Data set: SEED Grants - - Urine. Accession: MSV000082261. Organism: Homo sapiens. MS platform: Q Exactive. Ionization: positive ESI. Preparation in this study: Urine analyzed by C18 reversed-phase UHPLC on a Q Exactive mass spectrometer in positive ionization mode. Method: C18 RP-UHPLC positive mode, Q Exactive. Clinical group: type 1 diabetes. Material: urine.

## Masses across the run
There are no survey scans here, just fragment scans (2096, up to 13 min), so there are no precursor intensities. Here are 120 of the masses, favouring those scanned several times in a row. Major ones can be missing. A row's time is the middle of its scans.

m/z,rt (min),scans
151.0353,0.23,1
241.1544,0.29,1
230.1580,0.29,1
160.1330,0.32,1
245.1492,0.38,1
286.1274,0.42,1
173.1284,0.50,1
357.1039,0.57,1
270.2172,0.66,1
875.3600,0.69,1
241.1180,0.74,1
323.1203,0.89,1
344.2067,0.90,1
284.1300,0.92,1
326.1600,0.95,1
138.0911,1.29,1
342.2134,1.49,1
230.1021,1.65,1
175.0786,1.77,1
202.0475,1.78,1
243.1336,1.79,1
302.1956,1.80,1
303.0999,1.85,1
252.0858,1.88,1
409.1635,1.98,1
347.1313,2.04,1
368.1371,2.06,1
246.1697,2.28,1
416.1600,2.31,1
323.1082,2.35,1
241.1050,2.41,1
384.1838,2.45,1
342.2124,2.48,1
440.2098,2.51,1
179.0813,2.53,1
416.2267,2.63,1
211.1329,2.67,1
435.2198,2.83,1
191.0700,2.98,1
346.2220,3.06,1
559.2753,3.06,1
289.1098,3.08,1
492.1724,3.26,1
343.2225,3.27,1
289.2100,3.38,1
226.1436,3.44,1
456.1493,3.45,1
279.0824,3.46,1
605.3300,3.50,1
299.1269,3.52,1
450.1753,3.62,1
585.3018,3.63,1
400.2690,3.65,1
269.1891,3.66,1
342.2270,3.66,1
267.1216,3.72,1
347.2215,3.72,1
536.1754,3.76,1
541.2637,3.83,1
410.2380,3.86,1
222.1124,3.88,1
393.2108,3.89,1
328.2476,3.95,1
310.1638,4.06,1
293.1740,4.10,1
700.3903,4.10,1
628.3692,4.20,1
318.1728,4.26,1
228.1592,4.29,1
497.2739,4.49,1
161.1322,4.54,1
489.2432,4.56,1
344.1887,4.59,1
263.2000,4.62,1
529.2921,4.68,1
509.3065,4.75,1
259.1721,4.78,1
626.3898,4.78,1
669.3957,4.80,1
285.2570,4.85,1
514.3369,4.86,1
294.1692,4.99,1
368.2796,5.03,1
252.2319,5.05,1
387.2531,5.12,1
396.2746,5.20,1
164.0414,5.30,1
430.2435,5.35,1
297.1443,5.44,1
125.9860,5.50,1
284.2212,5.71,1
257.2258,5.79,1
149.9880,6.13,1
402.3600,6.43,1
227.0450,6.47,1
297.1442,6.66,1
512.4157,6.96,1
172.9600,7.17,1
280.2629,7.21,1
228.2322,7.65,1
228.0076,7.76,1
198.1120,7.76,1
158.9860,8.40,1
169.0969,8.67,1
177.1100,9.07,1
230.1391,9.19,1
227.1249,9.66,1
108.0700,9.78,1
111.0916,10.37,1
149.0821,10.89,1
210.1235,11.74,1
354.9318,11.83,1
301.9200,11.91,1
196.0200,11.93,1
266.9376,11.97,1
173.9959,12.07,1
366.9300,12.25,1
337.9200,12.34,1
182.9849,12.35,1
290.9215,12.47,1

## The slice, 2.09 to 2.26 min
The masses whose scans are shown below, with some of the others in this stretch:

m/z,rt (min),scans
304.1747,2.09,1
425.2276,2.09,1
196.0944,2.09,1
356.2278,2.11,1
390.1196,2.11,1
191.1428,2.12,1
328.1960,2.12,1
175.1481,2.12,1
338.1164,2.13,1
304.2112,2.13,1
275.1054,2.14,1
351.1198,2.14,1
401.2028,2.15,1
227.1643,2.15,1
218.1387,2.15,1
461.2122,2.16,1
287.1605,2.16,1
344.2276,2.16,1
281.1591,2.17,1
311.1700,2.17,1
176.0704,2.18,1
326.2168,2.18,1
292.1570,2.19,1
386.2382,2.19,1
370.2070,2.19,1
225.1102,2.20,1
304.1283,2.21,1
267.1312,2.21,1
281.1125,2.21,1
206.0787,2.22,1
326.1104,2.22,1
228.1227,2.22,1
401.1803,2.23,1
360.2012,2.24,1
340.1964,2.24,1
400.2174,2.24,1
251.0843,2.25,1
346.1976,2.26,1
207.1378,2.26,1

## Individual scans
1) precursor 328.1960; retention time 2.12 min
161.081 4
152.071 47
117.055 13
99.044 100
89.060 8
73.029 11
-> Ion formula probably C13H30NO8+. (p = 0.68).
Annotated peaks:
- m/z 73.029 C3H5O2+
- m/z 89.060 C4H9O2+
- m/z 99.044 C5H7O2+
- m/z 117.055 C5H9O3+
- m/z 152.071 C8H10NO2+
- m/z 161.081 C7H13O4+

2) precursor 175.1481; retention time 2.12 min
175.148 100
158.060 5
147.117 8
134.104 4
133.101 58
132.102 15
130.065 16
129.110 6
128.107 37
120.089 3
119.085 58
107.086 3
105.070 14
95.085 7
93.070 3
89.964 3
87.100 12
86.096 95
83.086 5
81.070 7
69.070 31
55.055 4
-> Mass differences fit C3H6 to 133.101, C4H8 to 119.085. Small ions: 147.117 C11H15+, 133.101 C10H13+, 119.085 C9H11+, 105.070 C8H9+, 95.085 C7H11+, 83.086 C6H11+, 81.070 C6H9+, 69.070 C5H9+. No confident formula. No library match.

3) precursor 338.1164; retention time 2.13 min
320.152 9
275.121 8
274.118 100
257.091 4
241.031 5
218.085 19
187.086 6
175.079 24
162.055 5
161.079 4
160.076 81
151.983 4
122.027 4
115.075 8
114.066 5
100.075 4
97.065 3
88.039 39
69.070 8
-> Ion formula probably C15H20N3O4S+. (p = 0.63).
Annotated peaks:
- m/z 69.070 C5H9+
- m/z 88.039 C3H6NO2+
- m/z 114.066 C4H8N3O+
- m/z 115.075 C6H11O2+
- m/z 160.076 C10H10NO+
- m/z 162.055 C9H8NO2+
- m/z 175.079 C8H15O2S+
- m/z 187.086 C11H11N2O+
- m/z 218.085 C9H16NO3S+
- m/z 241.031 C14H9O2S+
- m/z 274.118 C14H16N3O3+ (CH4OS lost)

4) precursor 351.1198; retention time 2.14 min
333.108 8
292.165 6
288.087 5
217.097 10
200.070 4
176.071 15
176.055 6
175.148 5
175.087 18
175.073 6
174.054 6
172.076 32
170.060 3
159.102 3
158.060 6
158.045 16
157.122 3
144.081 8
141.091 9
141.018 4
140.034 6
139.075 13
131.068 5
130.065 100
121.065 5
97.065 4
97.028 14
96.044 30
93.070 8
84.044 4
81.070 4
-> C16H19N2O7+; most likely C16H18N2O7 as [M+H]+. No structure assigned. (p = 0.97).
Annotated peaks:
- m/z 93.070 C7H9+
- m/z 96.044 C5H6NO+
- m/z 97.028 C5H5O2+
- m/z 121.065 C8H9O+
- m/z 130.065 C9H8N+
- m/z 139.075 C8H11O2+
- m/z 140.034 C6H6NO3+
- m/z 141.018 C6H5O4+
- m/z 141.091 C8H13O2+
- m/z 144.081 C10H10N+
- m/z 158.045 C6H8NO4+
- m/z 158.060 C10H8NO+
- m/z 172.076 C11H10NO+
- m/z 175.087 C10H11N2O+
- m/z 175.148 C13H19+
- m/z 176.055 C6H10NO5+
- m/z 176.071 C10H10NO2+
- m/z 200.070 C12H10NO2+
- m/z 217.097 C12H13N2O2+
- m/z 288.087 C15H14NO5+ (CH5NO2 lost)
- m/z 333.108 C16H17N2O6+ (H2O lost)

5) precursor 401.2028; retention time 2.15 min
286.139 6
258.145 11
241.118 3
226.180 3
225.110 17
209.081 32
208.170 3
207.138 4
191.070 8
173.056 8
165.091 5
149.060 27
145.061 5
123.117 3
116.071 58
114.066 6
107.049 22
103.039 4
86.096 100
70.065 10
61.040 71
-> C17H29N4O7+; most likely C17H28N4O7 as [M+H]+. No structure assigned. (p = 0.83).
Annotated peaks:
- m/z 70.065 C4H8N+
- m/z 86.096 C5H12N+
- m/z 107.049 C7H7O+
- m/z 114.066 C4H8N3O+
- m/z 116.071 C5H10NO2+
- m/z 145.061 C5H9N2O3+
- m/z 149.060 C9H9O2+
- m/z 165.091 C10H13O2+
- m/z 173.056 C6H9N2O4+
- m/z 191.070 C11H11O3+
- m/z 209.081 C11H13O4+
- m/z 258.145 C11H20N3O4+
- m/z 286.139 C12H20N3O5+

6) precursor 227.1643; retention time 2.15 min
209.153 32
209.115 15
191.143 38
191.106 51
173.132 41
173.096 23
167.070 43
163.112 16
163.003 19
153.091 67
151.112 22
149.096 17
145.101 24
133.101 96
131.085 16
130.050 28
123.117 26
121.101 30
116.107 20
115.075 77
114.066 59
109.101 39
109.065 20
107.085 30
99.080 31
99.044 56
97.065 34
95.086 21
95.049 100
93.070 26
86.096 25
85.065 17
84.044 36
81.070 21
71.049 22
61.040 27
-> Mass differences fit H2O to 209.153, 2 H2O to 191.143, 3 H2O to 173.132. Small ions: 151.112 C10H15O+, 123.117 C9H15+, 121.101 C9H13+, 115.075 C6H11O2+, 109.101 C8H13+, 109.065 C7H9O+, 107.085 C8H11+, 99.080 C6H11O+, 99.044 C5H7O2+, 97.065 C6H9O+, 95.086 C7H11+, 95.049 C6H7O+, 93.070 C7H9+, 85.065 C5H9O+, 81.070 C6H9+, 71.049 C4H7O+. No confident formula. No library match.

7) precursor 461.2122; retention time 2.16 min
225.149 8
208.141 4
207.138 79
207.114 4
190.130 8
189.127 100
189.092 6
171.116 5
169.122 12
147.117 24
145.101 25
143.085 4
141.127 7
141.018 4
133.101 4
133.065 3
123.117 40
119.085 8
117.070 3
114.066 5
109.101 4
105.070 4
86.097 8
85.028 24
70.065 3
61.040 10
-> Formula candidates: C20H33N2O10+ 0.67; C21H29N6O6+ 0.24. If C20H33N2O10+: peaks explained: 225.149 C13H21O3+, 207.138 C13H19O2+, 189.127 C13H17O+, 189.092 C12H13O2+, 171.116 C13H15+, 169.122 C10H17O2+, 147.117 C11H15+, 145.101 C11H13+, 141.127 C9H17O+, 133.101 C10H13+, 123.117 C9H15+, 119.085 C9H11+, 109.101 C8H13+, 105.070 C8H9+, 86.097 C5H12N+, 85.028 C4H5O2+. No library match.

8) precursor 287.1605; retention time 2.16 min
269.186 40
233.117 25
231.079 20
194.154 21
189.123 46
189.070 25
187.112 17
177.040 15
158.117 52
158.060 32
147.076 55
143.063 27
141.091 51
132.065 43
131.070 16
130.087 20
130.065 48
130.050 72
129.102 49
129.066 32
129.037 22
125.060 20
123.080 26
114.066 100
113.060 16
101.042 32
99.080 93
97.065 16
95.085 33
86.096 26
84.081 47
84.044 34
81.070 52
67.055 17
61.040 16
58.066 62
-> C13H23N2O5+; most likely C13H22N2O5 as [M+H]+. No structure assigned. (p = 0.82). Class: Carboxylic acids and derivatives. This scan alone may not settle the call.
Annotated peaks:
- m/z 58.066 C3H8N+
- m/z 67.055 C5H7+
- m/z 81.070 C6H9+
- m/z 84.044 C4H6NO+
- m/z 84.081 C5H10N+
- m/z 86.096 C5H12N+
- m/z 95.085 C7H11+
- m/z 97.065 C6H9O+
- m/z 99.080 C6H11O+
- m/z 113.060 C6H9O2+
- m/z 123.080 C8H11O+
- m/z 125.060 C7H9O2+
- m/z 129.066 C5H9N2O2+
- m/z 129.102 C6H13N2O+
- m/z 130.050 C5H8NO3+
- m/z 130.065 C9H8N+
- m/z 130.087 C6H12NO2+
- m/z 132.065 C5H10NO3+
- m/z 141.091 C8H13O2+
- m/z 147.076 C5H11N2O3+
- m/z 158.060 C10H8NO+
- m/z 158.117 C8H16NO2+
- m/z 189.123 C8H17N2O3+ (C5H6O2 lost)
- m/z 194.154 C12H20NO+ (CH3NO4 lost)

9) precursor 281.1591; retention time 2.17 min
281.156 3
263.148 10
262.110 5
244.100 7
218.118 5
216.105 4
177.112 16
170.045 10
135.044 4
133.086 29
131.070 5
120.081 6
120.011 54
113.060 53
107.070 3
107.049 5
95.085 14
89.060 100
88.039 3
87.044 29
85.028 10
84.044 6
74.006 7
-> C12H25O7+; most likely C12H24O7 as [M+H]+. No structure assigned. (p = 0.81).
Possible structures for C12H24O7 [M+H]+ (probability):
- OCCOC=COCCOCCOCCOCCO (11%)
- 1,4,7,10,13,16-hexaoxacyclooctadecan-2-ol, OC1COCCOCCOCCOCCOCCO1 (5%)
- not listed (84%)
Annotated peaks:
- m/z 85.028 C4H5O2+
- m/z 87.044 C4H7O2+
- m/z 89.060 C4H9O2+
- m/z 95.085 C7H11+
- m/z 107.049 C7H7O+
- m/z 113.060 C6H9O2+
- m/z 131.070 C6H11O3+
- m/z 133.086 C6H13O3+
- m/z 177.112 C8H17O4+
- m/z 263.148 C12H23O6+ (H2O lost)
- m/z 281.156 C12H25O7+ (precursor)

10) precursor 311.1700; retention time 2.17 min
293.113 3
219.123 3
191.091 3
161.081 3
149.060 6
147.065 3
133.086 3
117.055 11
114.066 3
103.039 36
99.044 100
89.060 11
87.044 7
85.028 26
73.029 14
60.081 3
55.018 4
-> Formula candidates: C13H27O8+ 0.81. The first would be C13H26O8 as [M+H]+. If C13H27O8+: fragment formulas: 149.060 C9H9O2+, 117.055 C5H9O3+, 103.039 C4H7O3+, 99.044 C5H7O2+, 89.060 C4H9O2+, 87.044 C4H7O2+, 85.028 C4H5O2+, 73.029 C3H5O2+. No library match.

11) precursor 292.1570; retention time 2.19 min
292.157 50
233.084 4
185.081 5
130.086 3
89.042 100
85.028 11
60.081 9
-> Ion formula probably C13H26NO4S+. This scan alone may not settle the call. (p = 0.76).
Annotated peaks:
- m/z 60.081 C3H10N+
- m/z 85.028 C4H5O2+
- m/z 89.042 C4H9S+
- m/z 185.081 C9H13O4+
- m/z 233.084 C10H17O4S+ (C3H9N lost)
- m/z 292.157 C13H26NO4S+ (precursor)

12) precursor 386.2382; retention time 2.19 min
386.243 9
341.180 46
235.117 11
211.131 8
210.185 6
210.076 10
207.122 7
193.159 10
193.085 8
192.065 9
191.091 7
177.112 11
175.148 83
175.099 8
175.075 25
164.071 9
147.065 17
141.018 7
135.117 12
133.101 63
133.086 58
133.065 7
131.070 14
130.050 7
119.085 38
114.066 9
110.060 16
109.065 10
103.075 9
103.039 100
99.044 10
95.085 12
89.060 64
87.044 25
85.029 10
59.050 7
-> Reads as magnesium adduct ion (MgC18H36NO6+). (p = 0.56)

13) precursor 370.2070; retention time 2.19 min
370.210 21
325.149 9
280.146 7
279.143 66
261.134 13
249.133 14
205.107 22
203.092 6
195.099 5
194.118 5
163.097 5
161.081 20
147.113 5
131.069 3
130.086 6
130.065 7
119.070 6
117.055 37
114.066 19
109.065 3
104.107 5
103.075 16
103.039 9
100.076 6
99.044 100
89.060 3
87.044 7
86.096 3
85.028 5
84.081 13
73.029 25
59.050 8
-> Mass differences fit C3H9NO2 to 279.143. Formula candidates: C15H32NO9+ 0.82. If C15H32NO9+: fragment formulas: 325.149 C13H25O9+, 279.143 C12H23O7+, 261.134 C12H21O6+, 249.133 C11H21O6+, 205.107 C9H17O5+, 203.092 C9H15O5+, 194.118 C11H16NO2+, 163.097 C7H15O4+, 161.081 C7H13O4+, 119.070 C5H11O3+, 117.055 C5H9O3+, 103.075 C5H11O2+, 103.039 C4H7O3+, 99.044 C5H7O2+, 87.044 C4H7O2+, 85.028 C4H5O2+, 73.029 C3H5O2+, 59.050 C3H7O+. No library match.

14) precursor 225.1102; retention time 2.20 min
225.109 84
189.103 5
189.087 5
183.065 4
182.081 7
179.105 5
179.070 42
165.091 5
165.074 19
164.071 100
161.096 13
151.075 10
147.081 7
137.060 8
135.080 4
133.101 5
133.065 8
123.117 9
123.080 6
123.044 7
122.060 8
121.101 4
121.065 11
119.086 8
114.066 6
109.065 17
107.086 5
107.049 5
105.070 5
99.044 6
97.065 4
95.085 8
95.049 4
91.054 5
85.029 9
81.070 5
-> Ion formula probably C10H18NaO4+. Another ion of the same compound would help confirm this. Much of the strong signal is not assigned to this ion.

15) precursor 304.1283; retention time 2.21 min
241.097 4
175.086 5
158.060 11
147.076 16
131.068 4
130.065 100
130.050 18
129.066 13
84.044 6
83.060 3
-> [M+H]+ of C15H17N3O4, probably indol-3-ylacetylglutamine, NC(=O)CCC(NC(=O)Cc1c[nH]c2ccccc12)C(=O)O. (p = 0.72).
Possible structures for C15H17N3O4 [M+H]+ (probability):
- indol-3-ylacetylglutamine, NC(=O)CCC(NC(=O)Cc1c[nH]c2ccccc12)C(=O)O (72%)
- not listed (28%)
Annotated peaks:
- m/z 84.044 C4H6NO+
- m/z 129.066 C5H9N2O2+
- m/z 130.050 C5H8NO3+ (piece *C(CCC(N)=O)C(=O)O)
- m/z 130.065 C9H8N+ indolylmethyl (quinolinium)
- m/z 147.076 C5H11N2O3+ (piece *NC(CCC(N)=O)C(=O)O)
- m/z 158.060 C10H8NO+ (piece *C(=O)Cc1c[nH]c2ccccc12)
- m/z 175.086 C10H11N2O+ (piece *NC(=O)Cc1c[nH]c2ccccc12)
- m/z 241.097 C14H13N2O2+ (CH5NO2 lost)

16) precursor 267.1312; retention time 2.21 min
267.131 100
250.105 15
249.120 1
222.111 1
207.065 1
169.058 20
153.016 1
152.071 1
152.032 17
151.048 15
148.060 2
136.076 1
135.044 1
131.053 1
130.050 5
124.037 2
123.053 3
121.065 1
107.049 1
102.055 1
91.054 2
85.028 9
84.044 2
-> [M+Na]+ of C11H20N2O4; probably hexanoylglutamine, CCCCCC(=O)NC(CCC(N)=O)C(=O)O or a near isomer. (p = 0.89). Class: Carboxylic acids and derivatives.
Possible structures for C11H20N2O4 [M+Na]+ (probability):
- hexanoylglutamine, CCCCCC(=O)NC(CCC(N)=O)C(=O)O (36%)
- isocaproylglutamine, CC(C)CCC(=O)NC(CCC(N)=O)C(=O)O (7%)
- not listed (57%)
Annotated peaks:
- m/z 84.044 C4H6NO+
- m/z 85.028 C4H5O2+
- m/z 91.054 C7H7+
- m/z 102.055 C4H8NO2+
- m/z 121.065 C8H9O+
- m/z 123.053 C4H8N2NaO+
- m/z 124.037 C4H7NNaO2+
- m/z 130.050 C5H8NO3+
- m/z 135.044 C8H7O2+
- m/z 136.076 C8H10NO+
- m/z 148.060 C5H10NO4+
- m/z 151.048 C5H8N2NaO2+
- m/z 152.032 C5H7NNaO3+
- m/z 169.058 C5H10N2NaO3+ (C6H10O lost)
- m/z 222.111 C10H17NNaO3+ (CH3NO lost)
- m/z 250.105 C11H17NNaO4+ (NH3 lost)
- m/z 267.131 C11H20N2NaO4+ (precursor)

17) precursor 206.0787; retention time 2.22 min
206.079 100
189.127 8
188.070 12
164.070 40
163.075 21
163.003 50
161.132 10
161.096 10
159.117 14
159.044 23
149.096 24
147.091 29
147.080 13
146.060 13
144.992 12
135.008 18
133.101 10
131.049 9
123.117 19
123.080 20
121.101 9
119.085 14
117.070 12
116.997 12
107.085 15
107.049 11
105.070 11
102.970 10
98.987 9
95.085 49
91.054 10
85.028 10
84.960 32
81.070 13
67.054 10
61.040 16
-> The ion is C9H13NNaO3+. Another ion of the same compound would help confirm this.

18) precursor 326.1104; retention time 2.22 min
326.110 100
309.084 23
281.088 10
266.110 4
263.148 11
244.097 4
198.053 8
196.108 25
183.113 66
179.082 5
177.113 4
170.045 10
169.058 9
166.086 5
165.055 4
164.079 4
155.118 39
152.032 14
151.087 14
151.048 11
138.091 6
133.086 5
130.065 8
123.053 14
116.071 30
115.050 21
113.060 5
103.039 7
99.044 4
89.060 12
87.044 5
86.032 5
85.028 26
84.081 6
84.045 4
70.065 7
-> Elutes with scan 15, and the two masses fit one molecule, C15H17N3O4, as [M+H]+ there and [M+Na]+ here. The ion is then C15H17N3NaO4+.
Possible structures for C15H17N3O4 [M+Na]+ (probability):
- indol-3-ylacetylglutamine, NC(=O)CCC(NC(=O)Cc1c[nH]c2ccccc12)C(=O)O (35%)
- not listed (65%)
Annotated peaks:
- m/z 70.065 C4H8N+
- m/z 84.045 C4H6NO+
- m/z 84.081 C5H10N+
- m/z 85.028 C4H5O2+
- m/z 87.044 C4H7O2+
- m/z 99.044 C5H7O2+
- m/z 103.039 C4H7O3+
- m/z 113.060 C6H9O2+
- m/z 115.050 C4H7N2O2+
- m/z 116.071 C5H10NO2+
- m/z 123.053 C4H8N2NaO+
- m/z 130.065 C9H8N+
- m/z 138.091 C8H12NO+
- m/z 151.048 C5H8N2NaO2+
- m/z 151.087 C8H11N2O+
- m/z 152.032 C5H7NNaO3+
- m/z 164.079 C6H11N3NaO+
- m/z 165.055 C9H9O3+
- m/z 166.086 C9H12NO2+
- m/z 169.058 C5H10N2NaO3+
- m/z 170.045 C7H8NO4+
- m/z 179.082 C9H11N2O2+
- m/z 183.113 C9H15N2O2+
- m/z 196.108 C9H14N3O2+
- m/z 198.053 C10H9NNaO2+
- m/z 244.097 C14H14NO3+ (CH3N2NaO lost)
- m/z 281.088 C14H14N2NaO3+ (CH3NO lost)
- m/z 309.084 C15H14N2NaO4+ (NH3 lost)
- m/z 326.110 C15H17N3NaO4+ (precursor)

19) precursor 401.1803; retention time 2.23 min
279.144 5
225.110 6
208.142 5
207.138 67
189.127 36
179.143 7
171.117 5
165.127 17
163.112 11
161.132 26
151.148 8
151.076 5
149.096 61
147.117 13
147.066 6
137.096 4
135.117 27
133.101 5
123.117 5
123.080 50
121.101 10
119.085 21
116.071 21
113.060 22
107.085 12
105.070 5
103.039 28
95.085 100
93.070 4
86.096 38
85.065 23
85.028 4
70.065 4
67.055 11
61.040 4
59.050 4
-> Small ions: 165.127 C11H17O+, 163.112 C11H15O+, 161.132 C12H17+, 151.148 C11H19+, 149.096 C10H13O+, 147.117 C11H15+, 135.117 C10H15+, 123.117 C9H15+, 123.080 C8H11O+, 121.101 C9H13+, 119.085 C9H11+, 116.071 C5H10NO2+, 113.060 C6H9O2+, 107.085 C8H11+, 105.070 C8H9+, 103.039 C4H7O3+, 95.085 C7H11+, 86.096 C5H12N+, 85.065 C5H9O+, 67.055 C5H7+. Possible markers: 86.096 (leucine or isoleucine immonium). No confident formula. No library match.

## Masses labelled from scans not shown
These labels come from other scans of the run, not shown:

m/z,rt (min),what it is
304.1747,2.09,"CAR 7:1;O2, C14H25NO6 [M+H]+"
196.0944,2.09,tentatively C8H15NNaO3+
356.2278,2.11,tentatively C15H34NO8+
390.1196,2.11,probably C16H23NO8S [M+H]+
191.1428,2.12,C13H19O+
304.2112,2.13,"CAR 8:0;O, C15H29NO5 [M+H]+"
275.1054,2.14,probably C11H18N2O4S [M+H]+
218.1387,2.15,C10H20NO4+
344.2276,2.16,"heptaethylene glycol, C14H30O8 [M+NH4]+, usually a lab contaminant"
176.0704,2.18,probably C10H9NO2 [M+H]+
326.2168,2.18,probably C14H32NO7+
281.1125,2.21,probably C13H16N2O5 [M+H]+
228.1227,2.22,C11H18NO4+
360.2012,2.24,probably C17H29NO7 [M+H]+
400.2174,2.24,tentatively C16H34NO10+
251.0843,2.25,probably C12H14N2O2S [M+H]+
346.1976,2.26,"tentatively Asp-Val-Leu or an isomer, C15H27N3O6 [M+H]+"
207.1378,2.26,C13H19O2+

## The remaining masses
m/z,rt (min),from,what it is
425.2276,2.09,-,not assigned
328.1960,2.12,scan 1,tentatively C13H30NO8+
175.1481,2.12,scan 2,not assigned
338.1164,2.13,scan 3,tentatively C15H20N3O4S+
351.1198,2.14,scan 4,probably C16H18N2O7 [M+H]+
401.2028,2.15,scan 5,probably C17H28N4O7 [M+H]+
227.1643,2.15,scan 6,not assigned
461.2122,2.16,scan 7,not assigned
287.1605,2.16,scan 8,probably C13H22N2O5 [M+H]+
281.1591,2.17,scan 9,probably C12H24O7 [M+H]+
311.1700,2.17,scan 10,not assigned
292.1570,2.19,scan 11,tentatively C13H26NO4S+
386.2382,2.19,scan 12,probably a magnesium adduct ion
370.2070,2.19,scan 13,not assigned
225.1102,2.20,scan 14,tentatively C10H18NaO4+ (the spectrum may be mixed)
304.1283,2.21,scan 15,"likely indol-3-ylacetylglutamine, C15H17N3O4 [M+H]+"
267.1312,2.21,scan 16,"likely hexanoylglutamine or an isomer, C11H20N2O4 [M+Na]+"
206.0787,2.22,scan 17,probably C9H13NNaO3+
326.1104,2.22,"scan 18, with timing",probably [M+Na]+ of the molecule that gives 304.1283 (likely indol-3-ylacetylglutamine)
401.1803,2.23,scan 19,not assigned
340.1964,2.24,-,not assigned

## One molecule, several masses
- At 2.21 min, 2 masses probably come from one molecule, likely indol-3-ylacetylglutamine (C15H17N3O4): 304.1283 [M+H]+ and 326.1104 [M+Na]+.